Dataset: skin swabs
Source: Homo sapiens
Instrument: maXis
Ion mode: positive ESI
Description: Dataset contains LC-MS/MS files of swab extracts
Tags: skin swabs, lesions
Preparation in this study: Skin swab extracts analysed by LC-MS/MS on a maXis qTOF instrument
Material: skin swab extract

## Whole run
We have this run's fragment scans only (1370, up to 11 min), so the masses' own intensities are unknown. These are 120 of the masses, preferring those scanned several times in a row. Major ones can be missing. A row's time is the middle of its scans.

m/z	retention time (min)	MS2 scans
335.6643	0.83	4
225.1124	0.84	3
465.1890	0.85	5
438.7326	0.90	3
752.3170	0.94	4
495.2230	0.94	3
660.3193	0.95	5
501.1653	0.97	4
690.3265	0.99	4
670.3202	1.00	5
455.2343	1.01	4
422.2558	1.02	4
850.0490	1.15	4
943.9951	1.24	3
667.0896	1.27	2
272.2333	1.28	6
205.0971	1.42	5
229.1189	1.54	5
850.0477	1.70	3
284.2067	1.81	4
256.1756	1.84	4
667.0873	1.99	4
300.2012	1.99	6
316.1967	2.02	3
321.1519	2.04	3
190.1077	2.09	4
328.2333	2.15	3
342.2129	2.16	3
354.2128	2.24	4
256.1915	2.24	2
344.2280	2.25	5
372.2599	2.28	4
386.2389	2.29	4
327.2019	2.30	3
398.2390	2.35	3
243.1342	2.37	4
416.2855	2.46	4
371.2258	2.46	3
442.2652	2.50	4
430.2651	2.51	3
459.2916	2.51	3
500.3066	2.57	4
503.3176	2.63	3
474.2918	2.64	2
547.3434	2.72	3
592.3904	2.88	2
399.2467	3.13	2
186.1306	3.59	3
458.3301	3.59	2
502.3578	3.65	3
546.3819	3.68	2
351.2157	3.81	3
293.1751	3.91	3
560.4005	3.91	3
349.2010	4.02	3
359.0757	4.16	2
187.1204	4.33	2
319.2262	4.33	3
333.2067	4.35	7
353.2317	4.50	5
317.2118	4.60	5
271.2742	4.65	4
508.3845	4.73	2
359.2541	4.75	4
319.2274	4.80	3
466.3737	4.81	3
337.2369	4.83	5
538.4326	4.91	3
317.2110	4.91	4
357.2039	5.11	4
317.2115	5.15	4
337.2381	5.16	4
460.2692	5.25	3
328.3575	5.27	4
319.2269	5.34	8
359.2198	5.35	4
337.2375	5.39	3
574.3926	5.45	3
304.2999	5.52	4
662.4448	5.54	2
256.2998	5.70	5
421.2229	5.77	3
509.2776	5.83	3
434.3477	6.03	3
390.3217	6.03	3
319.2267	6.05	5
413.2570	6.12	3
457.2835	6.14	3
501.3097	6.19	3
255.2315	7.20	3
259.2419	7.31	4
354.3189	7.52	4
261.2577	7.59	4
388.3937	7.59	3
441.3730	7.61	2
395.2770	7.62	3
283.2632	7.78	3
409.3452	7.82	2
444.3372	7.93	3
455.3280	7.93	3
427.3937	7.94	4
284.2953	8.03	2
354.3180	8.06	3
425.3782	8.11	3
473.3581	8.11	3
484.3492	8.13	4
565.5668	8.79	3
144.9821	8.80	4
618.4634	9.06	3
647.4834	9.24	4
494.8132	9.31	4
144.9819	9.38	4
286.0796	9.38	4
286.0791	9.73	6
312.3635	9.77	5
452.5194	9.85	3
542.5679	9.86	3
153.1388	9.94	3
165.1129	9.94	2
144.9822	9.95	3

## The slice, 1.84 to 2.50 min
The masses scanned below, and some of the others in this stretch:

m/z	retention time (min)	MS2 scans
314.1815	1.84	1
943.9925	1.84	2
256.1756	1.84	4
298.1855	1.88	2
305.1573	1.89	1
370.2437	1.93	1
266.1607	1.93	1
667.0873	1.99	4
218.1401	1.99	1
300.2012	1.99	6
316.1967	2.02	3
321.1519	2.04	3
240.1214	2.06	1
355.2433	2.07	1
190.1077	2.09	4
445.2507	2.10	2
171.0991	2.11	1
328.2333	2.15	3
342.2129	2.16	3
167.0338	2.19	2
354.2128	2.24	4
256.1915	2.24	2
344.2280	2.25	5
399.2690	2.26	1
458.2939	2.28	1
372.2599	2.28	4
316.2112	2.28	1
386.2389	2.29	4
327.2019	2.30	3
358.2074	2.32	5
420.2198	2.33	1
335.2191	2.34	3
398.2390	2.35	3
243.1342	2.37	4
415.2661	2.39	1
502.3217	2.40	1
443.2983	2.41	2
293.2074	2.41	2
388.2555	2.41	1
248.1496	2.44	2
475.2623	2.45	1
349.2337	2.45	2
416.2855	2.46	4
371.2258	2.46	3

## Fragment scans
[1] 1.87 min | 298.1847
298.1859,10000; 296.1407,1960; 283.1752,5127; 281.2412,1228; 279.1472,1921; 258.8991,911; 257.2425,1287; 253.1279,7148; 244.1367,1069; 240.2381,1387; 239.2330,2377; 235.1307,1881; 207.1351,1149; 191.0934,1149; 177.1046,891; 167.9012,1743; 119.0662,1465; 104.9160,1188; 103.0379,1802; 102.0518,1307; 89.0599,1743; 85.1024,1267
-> Losses from the precursor: C2H7N to 253.1279. Low-mass fragments fit 89.0599 C4H9O2+, 85.1024 C6H13+. Commonly read as 89.0599 (polyethylene glycol unit), though other structures fit.

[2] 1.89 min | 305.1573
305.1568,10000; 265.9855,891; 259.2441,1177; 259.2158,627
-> Ion formula C12H26NaO7+; adduct and structure open. Another ion of the same compound would help confirm this.

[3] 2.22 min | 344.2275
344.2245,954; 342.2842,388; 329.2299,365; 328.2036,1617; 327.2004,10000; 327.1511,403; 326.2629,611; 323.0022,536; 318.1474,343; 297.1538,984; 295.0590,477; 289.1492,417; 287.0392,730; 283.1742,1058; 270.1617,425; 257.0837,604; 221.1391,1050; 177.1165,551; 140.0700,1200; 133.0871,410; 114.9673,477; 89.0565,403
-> Best structure, with high confidence: heptaethylene glycol, OCCOCCOCCOCCOCCOCCOCCO (C14H30O8, [M+NH4]+). This scan alone may not settle the call. Confidence 0.91.
Peak assignments: m/z 133.0871 C6H13O3+ (piece *CCOCCOCCO); m/z 283.1742 C12H27O7+ (piece *OCCOCCOCCOCCOCCOCCO); m/z 327.2004 C14H31O8+ loss of NH3; m/z 344.2245 precursor
Possible structures for C14H30O8 [M+NH4]+ (probability): heptaethylene glycol, OCCOCCOCCOCCOCCOCCOCCO (0.91); other (0.09)

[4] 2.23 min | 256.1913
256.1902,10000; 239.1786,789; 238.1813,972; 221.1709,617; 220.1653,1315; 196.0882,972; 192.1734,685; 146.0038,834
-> Ion formula C14H26NO3+; adduct and structure open. This scan alone may not settle the call.

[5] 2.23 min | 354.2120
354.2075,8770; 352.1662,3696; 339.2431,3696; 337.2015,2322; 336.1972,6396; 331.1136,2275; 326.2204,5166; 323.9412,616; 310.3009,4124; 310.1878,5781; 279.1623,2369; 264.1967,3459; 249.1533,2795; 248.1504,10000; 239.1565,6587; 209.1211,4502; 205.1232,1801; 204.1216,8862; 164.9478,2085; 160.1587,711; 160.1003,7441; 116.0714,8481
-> Ion formula C15H32NO8+; adduct and structure open. This scan alone may not settle the call.

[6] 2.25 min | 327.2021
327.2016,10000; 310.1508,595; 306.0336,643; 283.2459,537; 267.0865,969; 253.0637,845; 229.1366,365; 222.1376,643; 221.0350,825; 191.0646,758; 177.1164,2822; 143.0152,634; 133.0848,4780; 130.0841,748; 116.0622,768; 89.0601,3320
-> Appears at about the same time as scan 3, and the two masses fit one molecule, C14H30O8, as [M+NH4]+ there and [M+H]+ here. Best structure, with high confidence: heptaethylene glycol, OCCOCCOCCOCCOCCOCCOCCO (C14H30O8, [M+H]+).

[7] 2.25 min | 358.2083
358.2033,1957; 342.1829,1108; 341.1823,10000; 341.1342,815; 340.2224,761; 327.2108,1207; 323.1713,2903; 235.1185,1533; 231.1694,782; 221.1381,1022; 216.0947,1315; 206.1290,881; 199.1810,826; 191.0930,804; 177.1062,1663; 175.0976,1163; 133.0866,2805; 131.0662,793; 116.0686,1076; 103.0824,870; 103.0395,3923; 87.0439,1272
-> Best ion formula, uncertain: C15H28N5O5+. Confidence 0.57.
Peak assignments: m/z 87.0439 C4H7O2+; m/z 103.0395 C4H7O3+; m/z 133.0866 C6H13O3+; m/z 199.1810 C11H23N2O+; m/z 206.1290 C11H16N3O+; m/z 231.1694 C11H23N2O3+; m/z 323.1713 C15H23N4O4+ loss of H2O + NH3; m/z 341.1823 C15H25N4O5+ loss of NH3
Possible structures for C15H27N5O5 [M+H]+ (probability): CC(C)=CCN(CC1CCOC1)C(=N[N+](=O)[O-])N(C)CC(N)C(=O)O (0.14); other (0.86)

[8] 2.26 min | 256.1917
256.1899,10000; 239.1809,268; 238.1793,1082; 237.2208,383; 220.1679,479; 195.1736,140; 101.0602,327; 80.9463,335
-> Likely formula C14H25NO3 ([M+H]+, ion C14H26NO3+). Confidence 0.81.
Peak assignments: m/z 101.0602 C5H9O2+; m/z 195.1736 C13H23O+ loss of CH3NO2; m/z 220.1679 C14H22NO+ loss of 2 H2O; m/z 238.1793 C14H24NO2+ loss of H2O; m/z 256.1899 precursor

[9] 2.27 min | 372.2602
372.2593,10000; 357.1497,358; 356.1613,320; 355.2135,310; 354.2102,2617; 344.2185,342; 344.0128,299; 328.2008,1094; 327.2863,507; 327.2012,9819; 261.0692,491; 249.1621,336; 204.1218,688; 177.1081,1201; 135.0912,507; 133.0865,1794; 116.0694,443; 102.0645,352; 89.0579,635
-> Losses from the precursor: C2H7N to 327.2012. Low-mass fragments fit 89.0579 C4H9O2+.

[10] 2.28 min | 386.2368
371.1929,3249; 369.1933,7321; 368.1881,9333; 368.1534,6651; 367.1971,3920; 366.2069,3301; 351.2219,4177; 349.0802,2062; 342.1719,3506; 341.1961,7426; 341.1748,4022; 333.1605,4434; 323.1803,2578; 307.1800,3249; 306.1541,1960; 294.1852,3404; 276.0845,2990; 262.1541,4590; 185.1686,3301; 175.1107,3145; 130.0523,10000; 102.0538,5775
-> Best ion formula, uncertain: C20H33N3NaO3+. This scan alone may not settle the call.

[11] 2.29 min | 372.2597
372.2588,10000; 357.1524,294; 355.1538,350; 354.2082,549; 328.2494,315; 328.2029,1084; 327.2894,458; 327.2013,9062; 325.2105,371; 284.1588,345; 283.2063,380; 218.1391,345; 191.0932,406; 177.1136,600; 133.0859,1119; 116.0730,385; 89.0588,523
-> Losses from the precursor: C2H7N to 327.2013. Low-mass fragments fit 89.0588 C4H9O2+.

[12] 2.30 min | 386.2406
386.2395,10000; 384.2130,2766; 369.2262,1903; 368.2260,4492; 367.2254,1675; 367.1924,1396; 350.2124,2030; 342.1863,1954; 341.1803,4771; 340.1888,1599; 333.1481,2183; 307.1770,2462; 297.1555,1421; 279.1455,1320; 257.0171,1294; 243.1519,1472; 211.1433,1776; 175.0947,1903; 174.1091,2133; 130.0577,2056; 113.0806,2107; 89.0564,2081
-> Best ion formula, uncertain: C20H33N3NaO3+. This scan alone may not settle the call. Confidence 0.69.
Peak assignments: m/z 297.1555 C16H22N2NaO2+ loss of C4H11NO; m/z 340.1888 C19H27NNaO3+ loss of CH6N2; m/z 341.1803 C18H26N2NaO3+ loss of C2H7N; m/z 368.2260 C20H31N3NaO2+ loss of H2O; m/z 386.2395 precursor

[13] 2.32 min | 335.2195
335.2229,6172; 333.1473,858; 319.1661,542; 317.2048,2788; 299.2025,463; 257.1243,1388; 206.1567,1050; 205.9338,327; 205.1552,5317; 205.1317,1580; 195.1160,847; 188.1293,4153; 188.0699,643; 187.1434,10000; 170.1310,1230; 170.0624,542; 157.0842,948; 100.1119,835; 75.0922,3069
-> Low-mass fragments fit 100.1119 C6H14N+, 75.0922 C3H11N2+.

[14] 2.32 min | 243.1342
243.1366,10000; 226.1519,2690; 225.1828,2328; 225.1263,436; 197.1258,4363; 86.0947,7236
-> Likely formula C11H18N2O4 ([M+H]+, ion C11H19N2O4+).

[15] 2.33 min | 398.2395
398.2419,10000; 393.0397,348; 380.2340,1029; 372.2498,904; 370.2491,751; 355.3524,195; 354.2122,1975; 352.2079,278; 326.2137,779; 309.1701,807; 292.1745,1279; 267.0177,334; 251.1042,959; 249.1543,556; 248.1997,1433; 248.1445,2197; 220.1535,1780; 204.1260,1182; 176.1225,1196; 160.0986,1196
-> Best ion formula, uncertain: C17H36NO9+. This scan alone may not settle the call.

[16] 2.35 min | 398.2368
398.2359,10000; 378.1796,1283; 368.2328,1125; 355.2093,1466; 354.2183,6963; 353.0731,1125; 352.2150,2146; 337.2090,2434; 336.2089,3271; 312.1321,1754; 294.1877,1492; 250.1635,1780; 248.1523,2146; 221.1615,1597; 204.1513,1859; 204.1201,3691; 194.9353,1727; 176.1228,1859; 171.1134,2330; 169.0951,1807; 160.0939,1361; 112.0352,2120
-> Ion formula C17H36NO9+; adduct and structure open. This scan alone may not settle the call. Some main peaks are unassigned, so the spectrum may be mixed.

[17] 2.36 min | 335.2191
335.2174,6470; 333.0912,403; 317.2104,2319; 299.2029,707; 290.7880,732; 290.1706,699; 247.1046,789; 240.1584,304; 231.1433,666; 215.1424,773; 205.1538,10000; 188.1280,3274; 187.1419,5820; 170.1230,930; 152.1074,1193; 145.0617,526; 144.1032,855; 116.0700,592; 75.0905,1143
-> Tentatively CC(C)(CO)C(O)C(=O)NCCCNC(=O)C(O)C(C)(C)CO (C15H30N2O6, [M+H]+). Confidence 0.65.
Peak assignments: m/z 75.0905 C3H11N2+; m/z 116.0700 C5H10NO2+; m/z 144.1032 C7H14NO2+; m/z 145.0617 C5H9N2O3+; m/z 152.1074 C9H14NO+; m/z 187.1419 C9H19N2O2+; m/z 188.1280 C9H18NO3+; m/z 205.1538 C9H21N2O3+; m/z 317.2104 C15H29N2O5+ loss of H2O; m/z 335.2174 precursor
Possible structures for C15H30N2O6 [M+H]+ (probability): CC(C)(CO)C(O)C(=O)NCCCNC(=O)C(O)C(C)(C)CO (0.65); CC(C)(CO)CC(=O)NCC(O)CNC(=O)C(O)C(C)(C)CO (0.06); other (0.29)

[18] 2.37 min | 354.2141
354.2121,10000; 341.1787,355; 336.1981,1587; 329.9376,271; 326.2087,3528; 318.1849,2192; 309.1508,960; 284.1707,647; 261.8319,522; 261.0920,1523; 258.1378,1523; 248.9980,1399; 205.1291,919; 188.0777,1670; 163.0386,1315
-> Best ion formula, uncertain: C15H32NO8+. This scan alone may not settle the call.

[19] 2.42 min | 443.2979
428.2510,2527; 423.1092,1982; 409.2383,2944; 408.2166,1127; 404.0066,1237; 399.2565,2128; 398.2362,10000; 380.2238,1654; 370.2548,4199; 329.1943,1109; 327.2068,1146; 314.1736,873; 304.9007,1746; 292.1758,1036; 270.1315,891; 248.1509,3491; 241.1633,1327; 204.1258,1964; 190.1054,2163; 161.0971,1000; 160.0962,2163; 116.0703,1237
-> Losses from the precursor: C2H7N to 398.2362. Low-mass fragments fit 116.0703 C5H10NO2+.

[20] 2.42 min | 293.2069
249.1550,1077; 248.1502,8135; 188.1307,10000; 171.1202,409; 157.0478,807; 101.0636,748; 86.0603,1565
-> Losses from the precursor: C2H7N to 248.1502. Low-mass fragments fit 86.0603 C4H8NO+.

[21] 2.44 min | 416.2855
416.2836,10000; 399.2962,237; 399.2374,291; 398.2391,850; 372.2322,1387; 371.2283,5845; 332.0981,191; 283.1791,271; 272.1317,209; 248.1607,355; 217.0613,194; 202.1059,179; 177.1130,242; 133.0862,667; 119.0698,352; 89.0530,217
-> Losses from the precursor: C2H7N to 371.2283. Low-mass fragments fit 119.0698 C5H11O3+.

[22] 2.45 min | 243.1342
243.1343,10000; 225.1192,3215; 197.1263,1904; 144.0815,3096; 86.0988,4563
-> Likely formula C11H18N2O4 ([M+H]+, ion C11H19N2O4+).

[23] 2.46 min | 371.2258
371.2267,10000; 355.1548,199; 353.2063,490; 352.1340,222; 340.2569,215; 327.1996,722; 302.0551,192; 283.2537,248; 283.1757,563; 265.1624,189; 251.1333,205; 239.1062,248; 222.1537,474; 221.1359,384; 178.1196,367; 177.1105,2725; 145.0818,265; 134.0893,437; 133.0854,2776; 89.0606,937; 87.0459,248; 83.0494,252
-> [M+H]+ of C16H34O9, probably Octaethylene glycol, OCCOCCOCCOCCOCCOCCOCCOCCO. Confidence 0.82.
Peak assignments: m/z 83.0494 C5H7O+; m/z 89.0606 C4H9O2+ (piece *CCOCCO); m/z 133.0854 C6H13O3+ (piece *CCOCCOCCO); m/z 177.1105 C8H17O4+ (piece *CCOCCOCCOCCO); m/z 221.1359 C10H21O5+ (piece *CCOCCOCCOCCOCCO); m/z 265.1624 C12H25O6+ (piece *CCOCCOCCOCCOCCOCCO); m/z 283.1757 C12H27O7+ (piece *OCCOCCOCCOCCOCCOCCO); m/z 327.1996 C14H31O8+ loss of C2H4O; m/z 371.2267 precursor
Possible structures for C16H34O9 [M+H]+ (probability): Octaethylene glycol, OCCOCCOCCOCCOCCOCCOCCOCCO (0.82); other (0.18)

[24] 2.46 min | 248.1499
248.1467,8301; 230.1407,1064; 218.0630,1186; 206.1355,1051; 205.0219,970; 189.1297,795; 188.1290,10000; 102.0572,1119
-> Likely formula C11H21NO5 ([M+H]+, ion C11H22NO5+). This scan alone may not settle the call. Confidence 0.70.
Peak assignments: m/z 188.1290 C9H18NO3+ loss of C2H4O2; m/z 230.1407 C11H20NO4+ loss of H2O; m/z 248.1467 precursor

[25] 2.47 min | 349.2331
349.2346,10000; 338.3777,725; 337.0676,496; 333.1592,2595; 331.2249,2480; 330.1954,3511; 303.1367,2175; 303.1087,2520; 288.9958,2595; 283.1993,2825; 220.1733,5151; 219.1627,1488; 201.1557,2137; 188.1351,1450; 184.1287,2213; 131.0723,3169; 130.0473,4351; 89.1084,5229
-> Best ion formula, uncertain: C21H33O4+. This scan alone may not settle the call. Some main peaks are unassigned, so the spectrum may be mixed.

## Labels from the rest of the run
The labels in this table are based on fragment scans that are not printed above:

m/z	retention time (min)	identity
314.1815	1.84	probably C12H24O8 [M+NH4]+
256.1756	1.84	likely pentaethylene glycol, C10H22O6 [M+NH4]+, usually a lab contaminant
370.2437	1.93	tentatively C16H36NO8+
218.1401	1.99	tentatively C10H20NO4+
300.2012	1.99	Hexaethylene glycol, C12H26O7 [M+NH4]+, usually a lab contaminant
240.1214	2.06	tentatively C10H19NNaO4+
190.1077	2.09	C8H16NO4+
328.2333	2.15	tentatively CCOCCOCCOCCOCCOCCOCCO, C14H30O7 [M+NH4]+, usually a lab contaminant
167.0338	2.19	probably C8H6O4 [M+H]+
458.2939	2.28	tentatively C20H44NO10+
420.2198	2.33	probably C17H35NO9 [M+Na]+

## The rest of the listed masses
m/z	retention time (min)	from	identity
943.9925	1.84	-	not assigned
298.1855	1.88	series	probably an ethoxylated polymer, one of a series with steps of C2H4O
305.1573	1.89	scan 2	probably C12H26NaO7+
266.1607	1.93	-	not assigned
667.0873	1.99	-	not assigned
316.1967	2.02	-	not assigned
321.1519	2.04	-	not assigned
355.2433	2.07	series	probably an ethoxylated polymer, one of a series with steps of C2H4O
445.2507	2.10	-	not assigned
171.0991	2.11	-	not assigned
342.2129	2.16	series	probably an ethoxylated polymer, one of a series with steps of C2H4O
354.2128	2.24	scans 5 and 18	probably C15H32NO8+, in a PEG-type series, so probably a contaminant
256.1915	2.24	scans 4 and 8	probably C14H25NO3 [M+H]+
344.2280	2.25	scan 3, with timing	probably [M+NH4]+ of the molecule that gives 327.2019 (likely heptaethylene glycol), usually a lab contaminant
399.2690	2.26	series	probably an ethoxylated polymer, one of a series with steps of C2H4O
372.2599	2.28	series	probably an ethoxylated polymer, one of a series with steps of C2H4O
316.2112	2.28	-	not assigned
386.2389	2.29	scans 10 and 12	tentatively C20H33N3NaO3+
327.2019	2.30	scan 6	likely heptaethylene glycol, C14H30O8 [M+H]+, usually a lab contaminant
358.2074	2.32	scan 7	tentatively C15H28N5O5+
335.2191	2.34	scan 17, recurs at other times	tentatively CC(C)(CO)C(O)C(=O)NCCCNC(=O)C(O)C(C)(C)CO, C15H30N2O6 [M+H]+ (perhaps background, or a peak's tail)
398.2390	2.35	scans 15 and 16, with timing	probably [M+H]+ of the molecule that gives 420.2198 (C17H35NO9)
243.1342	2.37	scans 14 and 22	probably C11H18N2O4 [M+H]+
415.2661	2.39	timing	probably [M+NH4]+ of the molecule that gives 420.2198 (C17H35NO9)
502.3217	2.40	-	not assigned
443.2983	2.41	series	probably an ethoxylated polymer, one of a series with steps of C2H4O
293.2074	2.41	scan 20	not assigned
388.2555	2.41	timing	probably [M+NH4]+ of the molecule that gives 371.2258 (likely Octaethylene glycol), usually a lab contaminant
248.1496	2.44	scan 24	probably C11H21NO5 [M+H]+
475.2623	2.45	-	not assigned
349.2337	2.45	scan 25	tentatively C21H33O4+ (the spectrum may be mixed)
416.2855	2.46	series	probably an ethoxylated polymer, one of a series with steps of C2H4O
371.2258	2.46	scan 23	likely Octaethylene glycol, C16H34O9 [M+H]+, usually a lab contaminant

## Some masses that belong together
- At 2.30 min, 2 masses probably come from one molecule, likely heptaethylene glycol (C14H30O8), usually a lab contaminant: 327.2019 [M+H]+ and 344.2280 [M+NH4]+.
- At 2.33 min, 3 masses probably come from one molecule, C17H35NO9: 420.2198 [M+Na]+, 398.2390 [M+H]+ and 415.2661 [M+NH4]+.
- At 2.46 min, 2 masses probably come from one molecule, likely Octaethylene glycol (C16H34O9), usually a lab contaminant: 371.2258 [M+H]+ and 388.2555 [M+NH4]+.